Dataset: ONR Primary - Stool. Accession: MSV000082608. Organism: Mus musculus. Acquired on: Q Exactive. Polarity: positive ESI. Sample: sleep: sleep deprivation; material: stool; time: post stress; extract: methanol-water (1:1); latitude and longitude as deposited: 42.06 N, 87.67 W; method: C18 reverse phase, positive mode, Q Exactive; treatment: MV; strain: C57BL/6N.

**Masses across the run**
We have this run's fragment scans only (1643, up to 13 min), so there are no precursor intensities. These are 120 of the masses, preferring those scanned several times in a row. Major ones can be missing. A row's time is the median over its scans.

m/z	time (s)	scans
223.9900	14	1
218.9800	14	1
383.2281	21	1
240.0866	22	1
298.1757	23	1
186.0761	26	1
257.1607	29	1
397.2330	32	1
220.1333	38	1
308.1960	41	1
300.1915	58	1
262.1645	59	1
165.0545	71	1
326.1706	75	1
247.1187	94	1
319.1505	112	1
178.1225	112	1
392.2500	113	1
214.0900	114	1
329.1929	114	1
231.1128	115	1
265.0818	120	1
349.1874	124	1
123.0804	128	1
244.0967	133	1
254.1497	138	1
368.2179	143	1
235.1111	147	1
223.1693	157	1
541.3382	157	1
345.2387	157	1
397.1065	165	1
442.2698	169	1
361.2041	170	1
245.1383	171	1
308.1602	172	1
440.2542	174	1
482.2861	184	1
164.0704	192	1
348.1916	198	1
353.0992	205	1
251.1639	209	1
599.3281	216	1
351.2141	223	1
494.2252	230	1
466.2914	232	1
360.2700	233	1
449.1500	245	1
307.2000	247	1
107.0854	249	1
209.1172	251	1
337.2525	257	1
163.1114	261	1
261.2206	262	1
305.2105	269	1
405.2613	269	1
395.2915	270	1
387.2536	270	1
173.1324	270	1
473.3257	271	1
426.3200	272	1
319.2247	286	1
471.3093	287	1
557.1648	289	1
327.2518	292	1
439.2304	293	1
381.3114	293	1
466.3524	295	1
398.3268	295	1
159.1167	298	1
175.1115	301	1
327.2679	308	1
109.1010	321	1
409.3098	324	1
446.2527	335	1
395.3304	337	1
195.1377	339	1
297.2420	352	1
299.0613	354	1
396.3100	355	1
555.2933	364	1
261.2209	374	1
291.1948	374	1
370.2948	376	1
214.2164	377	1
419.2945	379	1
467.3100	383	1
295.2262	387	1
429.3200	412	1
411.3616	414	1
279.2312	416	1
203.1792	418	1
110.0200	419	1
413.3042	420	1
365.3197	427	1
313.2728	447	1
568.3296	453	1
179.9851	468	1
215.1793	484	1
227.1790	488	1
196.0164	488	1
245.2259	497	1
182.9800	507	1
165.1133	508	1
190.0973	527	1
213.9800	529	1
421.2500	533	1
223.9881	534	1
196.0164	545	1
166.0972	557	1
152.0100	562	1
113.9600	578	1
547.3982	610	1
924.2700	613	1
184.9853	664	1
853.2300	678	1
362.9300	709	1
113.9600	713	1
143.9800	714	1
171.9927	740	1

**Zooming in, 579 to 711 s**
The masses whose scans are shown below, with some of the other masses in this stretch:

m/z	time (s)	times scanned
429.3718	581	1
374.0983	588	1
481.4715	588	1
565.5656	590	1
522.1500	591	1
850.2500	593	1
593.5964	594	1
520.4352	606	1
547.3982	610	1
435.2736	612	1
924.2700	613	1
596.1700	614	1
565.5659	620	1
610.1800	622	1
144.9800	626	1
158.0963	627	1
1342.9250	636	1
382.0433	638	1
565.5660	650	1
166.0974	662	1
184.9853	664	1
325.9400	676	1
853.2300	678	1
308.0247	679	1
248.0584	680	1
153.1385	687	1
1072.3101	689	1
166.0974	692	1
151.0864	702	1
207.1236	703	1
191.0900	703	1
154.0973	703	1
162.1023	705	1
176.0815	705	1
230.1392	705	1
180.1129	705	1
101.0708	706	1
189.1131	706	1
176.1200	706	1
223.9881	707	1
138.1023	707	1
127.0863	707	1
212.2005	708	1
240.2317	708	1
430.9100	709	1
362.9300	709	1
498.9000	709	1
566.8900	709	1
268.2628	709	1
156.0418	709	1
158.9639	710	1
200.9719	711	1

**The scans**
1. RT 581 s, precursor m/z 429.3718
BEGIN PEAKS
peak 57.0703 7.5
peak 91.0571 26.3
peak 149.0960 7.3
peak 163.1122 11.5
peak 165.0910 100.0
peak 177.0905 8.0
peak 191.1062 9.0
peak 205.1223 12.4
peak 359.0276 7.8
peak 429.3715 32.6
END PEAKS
Ion formula C29H49O2+; adduct and structure open. Confidence 0.98.
Peaks:
  57.0703 C4H9+
  149.0960 C10H13O+
  163.1122 C11H15O+
  165.0910 C10H13O2+
  177.0905 C11H13O2+
  191.1062 C12H15O2+
  205.1223 C13H17O2+
  429.3715 C29H49O2+ precursor

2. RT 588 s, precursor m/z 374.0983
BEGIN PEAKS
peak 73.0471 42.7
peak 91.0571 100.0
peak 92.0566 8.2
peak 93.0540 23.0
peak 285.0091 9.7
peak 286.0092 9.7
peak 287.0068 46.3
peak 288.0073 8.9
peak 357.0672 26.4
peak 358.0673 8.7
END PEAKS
Low-mass fragments fit 93.0540 C3H9O3+. Formula: undetermined. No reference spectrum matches.

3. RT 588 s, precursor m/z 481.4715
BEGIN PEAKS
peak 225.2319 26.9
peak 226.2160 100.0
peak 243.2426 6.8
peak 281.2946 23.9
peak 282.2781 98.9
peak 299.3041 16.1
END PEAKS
Ion C30H61N2O2+, likely [M+H]+ of C30H60N2O2; structure open. Confidence 0.96.
Peaks:
  225.2319 C14H29N2+
  226.2160 C14H28NO+
  243.2426 C14H31N2O+
  281.2946 C18H37N2+
  282.2781 C18H36NO+
Chance of each structure for C30H60N2O2 [M+H]+:
  CCCCCCCCCCCCCCCC(=O)NCCNC(=O)CCCCCCCCCCC (in silico) 0.18
  something else 0.82

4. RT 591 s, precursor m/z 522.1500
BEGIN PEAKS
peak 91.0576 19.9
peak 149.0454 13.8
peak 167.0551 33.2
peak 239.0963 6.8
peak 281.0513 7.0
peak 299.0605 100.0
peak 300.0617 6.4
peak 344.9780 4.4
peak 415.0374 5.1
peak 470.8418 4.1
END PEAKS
Likely siloxane background ion. Confidence 0.95.

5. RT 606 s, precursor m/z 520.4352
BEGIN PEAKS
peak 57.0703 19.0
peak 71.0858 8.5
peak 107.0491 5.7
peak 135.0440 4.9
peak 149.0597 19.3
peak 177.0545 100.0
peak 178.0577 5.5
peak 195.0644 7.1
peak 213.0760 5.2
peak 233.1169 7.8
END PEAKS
Ion C32H58NO4+, likely [M+NH4]+ of C32H54O4; structure open. Confidence 0.97.
Peaks:
  57.0703 C4H9+
  71.0858 C5H11+
  107.0491 C7H7O+
  135.0440 C8H7O2+
  149.0597 C9H9O2+
  177.0545 C10H9O3+
  195.0644 C10H11O4+
  233.1169 C14H17O3+

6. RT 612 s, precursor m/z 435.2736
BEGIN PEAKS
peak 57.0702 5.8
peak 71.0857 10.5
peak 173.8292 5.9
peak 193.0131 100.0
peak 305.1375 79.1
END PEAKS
Ion C25H39O6+, likely [M+H]+ of C25H38O6; structure open. Confidence 0.98.
Peaks:
  57.0702 C4H9+
  71.0857 C5H11+
  193.0131 C9H5O5+
  305.1375 C17H21O5+
Chance of each structure for C25H38O6 [M+H]+:
  2,5-bis(2-ethylhexoxycarbonyl)benzoic acid, CCCCC(CC)COC(=O)c1ccc(C(=O)OCC(CC)CCCC)c(C(=O)O)c1 0.10
  2,4-Di-(2-ethylhexyl) trimellitate, CCCCC(CC)COC(=O)c1ccc(C(=O)O)c(C(=O)OCC(CC)CCCC)c1 0.06
  3,4-bis(2-ethylhexoxycarbonyl)benzoic acid, CCCCC(CC)COC(=O)c1ccc(C(=O)O)cc1C(=O)OCC(CC)CCCC 0.06
  2,5-bis(octoxycarbonyl)benzoic acid, CCCCCCCCOC(=O)c1ccc(C(=O)OCCCCCCCC)c(C(=O)O)c1 0.04
  something else 0.74

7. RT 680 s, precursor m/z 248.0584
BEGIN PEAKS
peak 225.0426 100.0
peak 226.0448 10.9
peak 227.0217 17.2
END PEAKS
Likely siloxane background ion. Confidence 0.95.

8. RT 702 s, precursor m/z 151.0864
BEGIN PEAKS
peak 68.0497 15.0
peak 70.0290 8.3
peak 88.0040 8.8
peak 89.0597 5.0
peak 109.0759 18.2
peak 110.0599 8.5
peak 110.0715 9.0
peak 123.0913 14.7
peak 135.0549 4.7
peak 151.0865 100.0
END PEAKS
Ion formula C8H11N2O+; adduct and structure open. Confidence 0.97.
Peaks:
  68.0497 C4H6N+ (loss of C4H5NO)
  70.0290 C3H4NO+ (loss of C5H7N)
  109.0759 C6H9N2+ (loss of C2H2O)
  110.0599 C6H8NO+ (loss of C2H3N)
  123.0913 C7H11N2+ (loss of CO)
  135.0549 C7H7N2O+ (loss of CH4)
  151.0865 C8H11N2O+ precursor

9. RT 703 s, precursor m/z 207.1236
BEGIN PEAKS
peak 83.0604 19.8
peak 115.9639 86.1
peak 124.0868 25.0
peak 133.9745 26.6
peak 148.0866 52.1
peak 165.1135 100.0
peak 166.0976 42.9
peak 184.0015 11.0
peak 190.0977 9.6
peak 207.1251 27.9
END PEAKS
Ion formula C10H15N4O+; adduct and structure open. Confidence 0.95.
Peaks:
  83.0604 C4H7N2+
  124.0868 C6H10N3+ (loss of C4H5NO)
  148.0866 C8H10N3+ (loss of C2H5NO)
  165.1135 C8H13N4+ (loss of C2H2O)
  166.0976 C8H12N3O+ (loss of C2H3N)
  190.0977 C10H12N3O+ (loss of NH3)
  207.1251 C10H15N4O+ precursor

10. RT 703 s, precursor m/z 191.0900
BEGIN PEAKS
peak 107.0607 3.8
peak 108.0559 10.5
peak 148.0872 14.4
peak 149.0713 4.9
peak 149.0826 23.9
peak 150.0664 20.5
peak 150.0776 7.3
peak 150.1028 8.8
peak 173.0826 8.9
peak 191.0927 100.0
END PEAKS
Ion formula C9H11N4O+; adduct and structure open. Confidence 0.91.
Peaks:
  107.0607 C6H7N2+ (loss of C3H4N2O)
  108.0559 C5H6N3+ (loss of C4H5NO)
  148.0872 C8H10N3+ (loss of HNCO)
  149.0713 C8H9N2O+ (loss of CH2N2)
  149.0826 C7H9N4+ (loss of C2H2O)
  150.0664 C7H8N3O+ (loss of C2H3N)
  173.0826 C9H9N4+ (loss of H2O)
  191.0927 C9H11N4O+ precursor

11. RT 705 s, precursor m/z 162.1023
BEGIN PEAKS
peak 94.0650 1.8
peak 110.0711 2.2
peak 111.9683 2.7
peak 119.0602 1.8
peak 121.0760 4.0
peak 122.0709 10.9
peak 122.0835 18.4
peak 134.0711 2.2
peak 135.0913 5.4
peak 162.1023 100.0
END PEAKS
Ion formula C9H12N3+; adduct and structure open. Confidence 1.00.
Peaks:
  94.0650 C6H8N+ (loss of C3H4N2)
  110.0711 C5H8N3+ (loss of C4H4)
  119.0602 C7H7N2+ (loss of C2H5N)
  121.0760 C7H9N2+ (loss of C2H3N)
  122.0709 C6H8N3+ (loss of C3H4)
  122.0835 C7H10N2+•
  134.0711 C7H8N3+ (loss of C2H4)
  135.0913 C8H11N2+ (loss of HCN)
  162.1023 C9H12N3+ precursor

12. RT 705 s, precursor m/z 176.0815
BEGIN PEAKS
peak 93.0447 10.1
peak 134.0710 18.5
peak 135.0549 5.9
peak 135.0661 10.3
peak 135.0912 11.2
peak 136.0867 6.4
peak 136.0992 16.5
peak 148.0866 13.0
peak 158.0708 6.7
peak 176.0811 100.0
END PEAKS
Ion formula C9H10N3O+; adduct and structure open. Confidence 0.99.
Peaks:
  93.0447 C5H5N2+ (loss of C4H5NO)
  134.0710 C7H8N3+ (loss of C2H2O)
  135.0549 C7H7N2O+ (loss of C2H3N)
  148.0866 C8H10N3+ (loss of CO)
  158.0708 C9H8N3+ (loss of H2O)
  176.0811 C9H10N3O+ precursor

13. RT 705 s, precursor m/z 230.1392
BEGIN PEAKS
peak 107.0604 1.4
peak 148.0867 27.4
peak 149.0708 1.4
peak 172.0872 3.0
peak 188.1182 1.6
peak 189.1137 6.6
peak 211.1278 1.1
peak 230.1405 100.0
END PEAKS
Ion C12H16N5+, likely [M+H]+ of C12H15N5; structure open. Confidence 0.93.
Peaks:
  107.0604 C6H7N2+
  148.0867 C8H10N3+ (loss of C4H6N2)
  172.0872 C10H10N3+ (loss of C2H6N2)
  188.1182 C11H14N3+ (loss of CH2N2)
  189.1137 C10H13N4+ (loss of C2H3N)
  230.1405 C12H16N5+ precursor
Chance of each structure for C12H15N5 [M+H]+:
  Cc1cc(Nc2cc(C)nc(C)n2)nc(C)n1 0.32
  something else 0.68

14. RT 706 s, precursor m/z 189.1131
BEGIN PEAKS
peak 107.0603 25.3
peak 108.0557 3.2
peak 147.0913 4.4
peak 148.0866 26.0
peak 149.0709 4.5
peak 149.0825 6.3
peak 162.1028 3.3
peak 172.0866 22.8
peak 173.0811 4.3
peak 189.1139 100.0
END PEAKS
Ion formula C10H13N4+; adduct and structure open. Confidence 1.00.
Peaks:
  107.0603 C6H7N2+ (loss of C4H6N2)
  108.0557 C5H6N3+ (loss of C5H7N)
  147.0913 C9H11N2+ (loss of CH2N2)
  148.0866 C8H10N3+ (loss of C2H3N)
  149.0825 C7H9N4+ (loss of C3H4)
  162.1028 C9H12N3+ (loss of HCN)
  172.0866 C10H10N3+ (loss of NH3)
  173.0811 C9H9N4+ (loss of CH4)
  189.1139 C10H13N4+ precursor

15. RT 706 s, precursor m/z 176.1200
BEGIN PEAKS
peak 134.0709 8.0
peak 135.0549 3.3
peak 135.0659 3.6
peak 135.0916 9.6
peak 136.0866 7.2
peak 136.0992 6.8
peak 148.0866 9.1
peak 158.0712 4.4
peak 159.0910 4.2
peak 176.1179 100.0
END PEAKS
Ion formula C10H14N3+; adduct and structure open. Confidence 0.92.
Peaks:
  134.0709 C7H8N3+ (loss of C3H6)
  135.0916 C8H11N2+ (loss of C2H3N)
  136.0866 C7H10N3+ (loss of C3H4)
  136.0992 C8H12N2+•
  148.0866 C8H10N3+ (loss of C2H4)
  159.0910 C10H11N2+ (loss of NH3)
  176.1179 C10H14N3+ precursor

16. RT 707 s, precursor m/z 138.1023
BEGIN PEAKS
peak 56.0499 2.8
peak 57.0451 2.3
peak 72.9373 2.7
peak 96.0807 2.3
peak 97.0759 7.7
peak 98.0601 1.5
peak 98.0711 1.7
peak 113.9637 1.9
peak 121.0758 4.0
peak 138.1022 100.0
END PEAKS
Ion formula C7H12N3+; adduct and structure open. Confidence 1.00.
Peaks:
  56.0499 C3H6N+ (loss of C4H6N2)
  57.0451 C2H5N2+ (loss of C5H7N)
  96.0807 C6H10N+ (loss of CH2N2)
  97.0759 C5H9N2+ (loss of C2H3N)
  98.0711 C4H8N3+ (loss of C3H4)
  121.0758 C7H9N2+ (loss of NH3)
  138.1022 C7H12N3+ precursor

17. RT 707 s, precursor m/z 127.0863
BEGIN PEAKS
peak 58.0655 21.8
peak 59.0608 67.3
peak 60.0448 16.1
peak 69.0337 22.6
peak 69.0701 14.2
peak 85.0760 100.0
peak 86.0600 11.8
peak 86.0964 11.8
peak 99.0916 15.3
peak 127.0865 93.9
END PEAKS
Ion formula C6H11N2O+; adduct and structure open. Confidence 1.00.
Peaks:
  58.0655 C3H8N+ (loss of C3H3NO)
  59.0608 C2H7N2+ (loss of C4H4O)
  60.0448 C2H6NO+ (loss of C4H5N)
  69.0337 C4H5O+ (loss of C2H6N2)
  69.0701 C5H9+ (loss of CH2N2O)
  85.0760 C4H9N2+ (loss of C2H2O)
  86.0600 C4H8NO+ (loss of C2H3N)
  99.0916 C5H11N2+ (loss of CO)
  127.0865 C6H11N2O+ precursor

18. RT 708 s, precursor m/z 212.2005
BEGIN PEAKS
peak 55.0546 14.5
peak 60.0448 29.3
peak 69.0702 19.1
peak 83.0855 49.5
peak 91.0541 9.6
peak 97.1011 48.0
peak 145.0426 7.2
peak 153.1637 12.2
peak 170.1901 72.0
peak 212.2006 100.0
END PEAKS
Ion formula C13H26NO+; adduct and structure open. Confidence 1.00.
Peaks:
  55.0546 C4H7+
  60.0448 C2H6NO+
  69.0702 C5H9+
  83.0855 C6H11+
  91.0541 C7H7+
  97.1011 C7H13+
  153.1637 C11H21+ (loss of C2H5NO)
  170.1901 C11H24N+ (loss of C2H2O)
  212.2006 C13H26NO+ precursor

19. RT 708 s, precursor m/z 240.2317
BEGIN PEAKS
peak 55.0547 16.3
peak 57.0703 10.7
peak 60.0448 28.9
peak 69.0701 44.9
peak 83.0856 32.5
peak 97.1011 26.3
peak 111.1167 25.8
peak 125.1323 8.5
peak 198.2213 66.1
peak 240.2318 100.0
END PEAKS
Ion formula C15H30NO+; adduct and structure open. Confidence 1.00.
Peaks:
  55.0547 C4H7+
  57.0703 C4H9+
  60.0448 C2H6NO+
  69.0701 C5H9+
  83.0856 C6H11+
  97.1011 C7H13+
  111.1167 C8H15+
  125.1323 C9H17+
  198.2213 C13H28N+ (loss of C2H2O)
  240.2318 C15H30NO+ precursor

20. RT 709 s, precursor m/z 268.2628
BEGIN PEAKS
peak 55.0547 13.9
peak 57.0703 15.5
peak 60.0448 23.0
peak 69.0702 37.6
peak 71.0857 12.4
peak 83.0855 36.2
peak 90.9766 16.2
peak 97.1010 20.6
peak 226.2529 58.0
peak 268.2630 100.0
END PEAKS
Tentative composition C17H34NO+. Confidence 0.88.
Peaks:
  55.0547 C4H7+
  57.0703 C4H9+
  60.0448 C2H6NO+
  69.0702 C5H9+
  71.0857 C5H11+
  83.0855 C6H11+
  97.1010 C7H13+
  226.2529 C15H32N+ (loss of C2H2O)
  268.2630 C17H34NO+ precursor

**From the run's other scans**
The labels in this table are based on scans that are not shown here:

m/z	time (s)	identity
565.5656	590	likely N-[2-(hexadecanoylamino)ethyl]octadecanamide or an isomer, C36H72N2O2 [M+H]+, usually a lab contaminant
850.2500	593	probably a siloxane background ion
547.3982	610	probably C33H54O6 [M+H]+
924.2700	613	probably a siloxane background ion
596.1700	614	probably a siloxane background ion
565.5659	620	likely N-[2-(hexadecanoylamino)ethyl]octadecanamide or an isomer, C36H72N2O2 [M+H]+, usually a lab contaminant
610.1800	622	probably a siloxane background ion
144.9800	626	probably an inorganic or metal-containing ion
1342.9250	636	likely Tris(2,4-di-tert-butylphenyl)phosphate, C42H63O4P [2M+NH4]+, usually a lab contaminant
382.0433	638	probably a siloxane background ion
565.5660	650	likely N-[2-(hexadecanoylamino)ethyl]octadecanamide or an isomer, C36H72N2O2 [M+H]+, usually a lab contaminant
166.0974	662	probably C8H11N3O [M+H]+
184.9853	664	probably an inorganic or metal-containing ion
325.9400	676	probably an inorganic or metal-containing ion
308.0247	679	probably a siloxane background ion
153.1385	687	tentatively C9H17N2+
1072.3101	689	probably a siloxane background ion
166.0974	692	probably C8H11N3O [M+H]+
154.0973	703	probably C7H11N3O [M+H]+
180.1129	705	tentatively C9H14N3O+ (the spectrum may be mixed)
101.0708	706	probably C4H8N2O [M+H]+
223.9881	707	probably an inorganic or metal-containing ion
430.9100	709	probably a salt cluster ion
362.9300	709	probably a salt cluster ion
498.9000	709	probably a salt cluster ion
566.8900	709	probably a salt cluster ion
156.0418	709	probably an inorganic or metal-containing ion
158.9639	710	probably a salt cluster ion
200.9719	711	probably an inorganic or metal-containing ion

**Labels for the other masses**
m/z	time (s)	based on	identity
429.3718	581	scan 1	C29H49O2+
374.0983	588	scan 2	unassigned
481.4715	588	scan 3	probably C30H60N2O2 [M+H]+
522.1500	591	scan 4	probably a siloxane background ion
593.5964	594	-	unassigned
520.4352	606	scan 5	probably C32H54O4 [M+NH4]+
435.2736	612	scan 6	probably C25H38O6 [M+H]+
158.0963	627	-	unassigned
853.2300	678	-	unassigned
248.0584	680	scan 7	probably a siloxane background ion
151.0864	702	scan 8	C8H11N2O+
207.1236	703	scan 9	C10H15N4O+
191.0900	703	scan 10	C9H11N4O+
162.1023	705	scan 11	C9H12N3+
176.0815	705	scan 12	C9H10N3O+
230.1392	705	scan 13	probably C12H15N5 [M+H]+
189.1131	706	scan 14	C10H13N4+
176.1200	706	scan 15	C10H14N3+
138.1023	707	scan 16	C7H12N3+
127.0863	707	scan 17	C6H11N2O+
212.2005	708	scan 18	C13H26NO+
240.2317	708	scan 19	C15H30NO+
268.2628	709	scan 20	tentatively C17H34NO+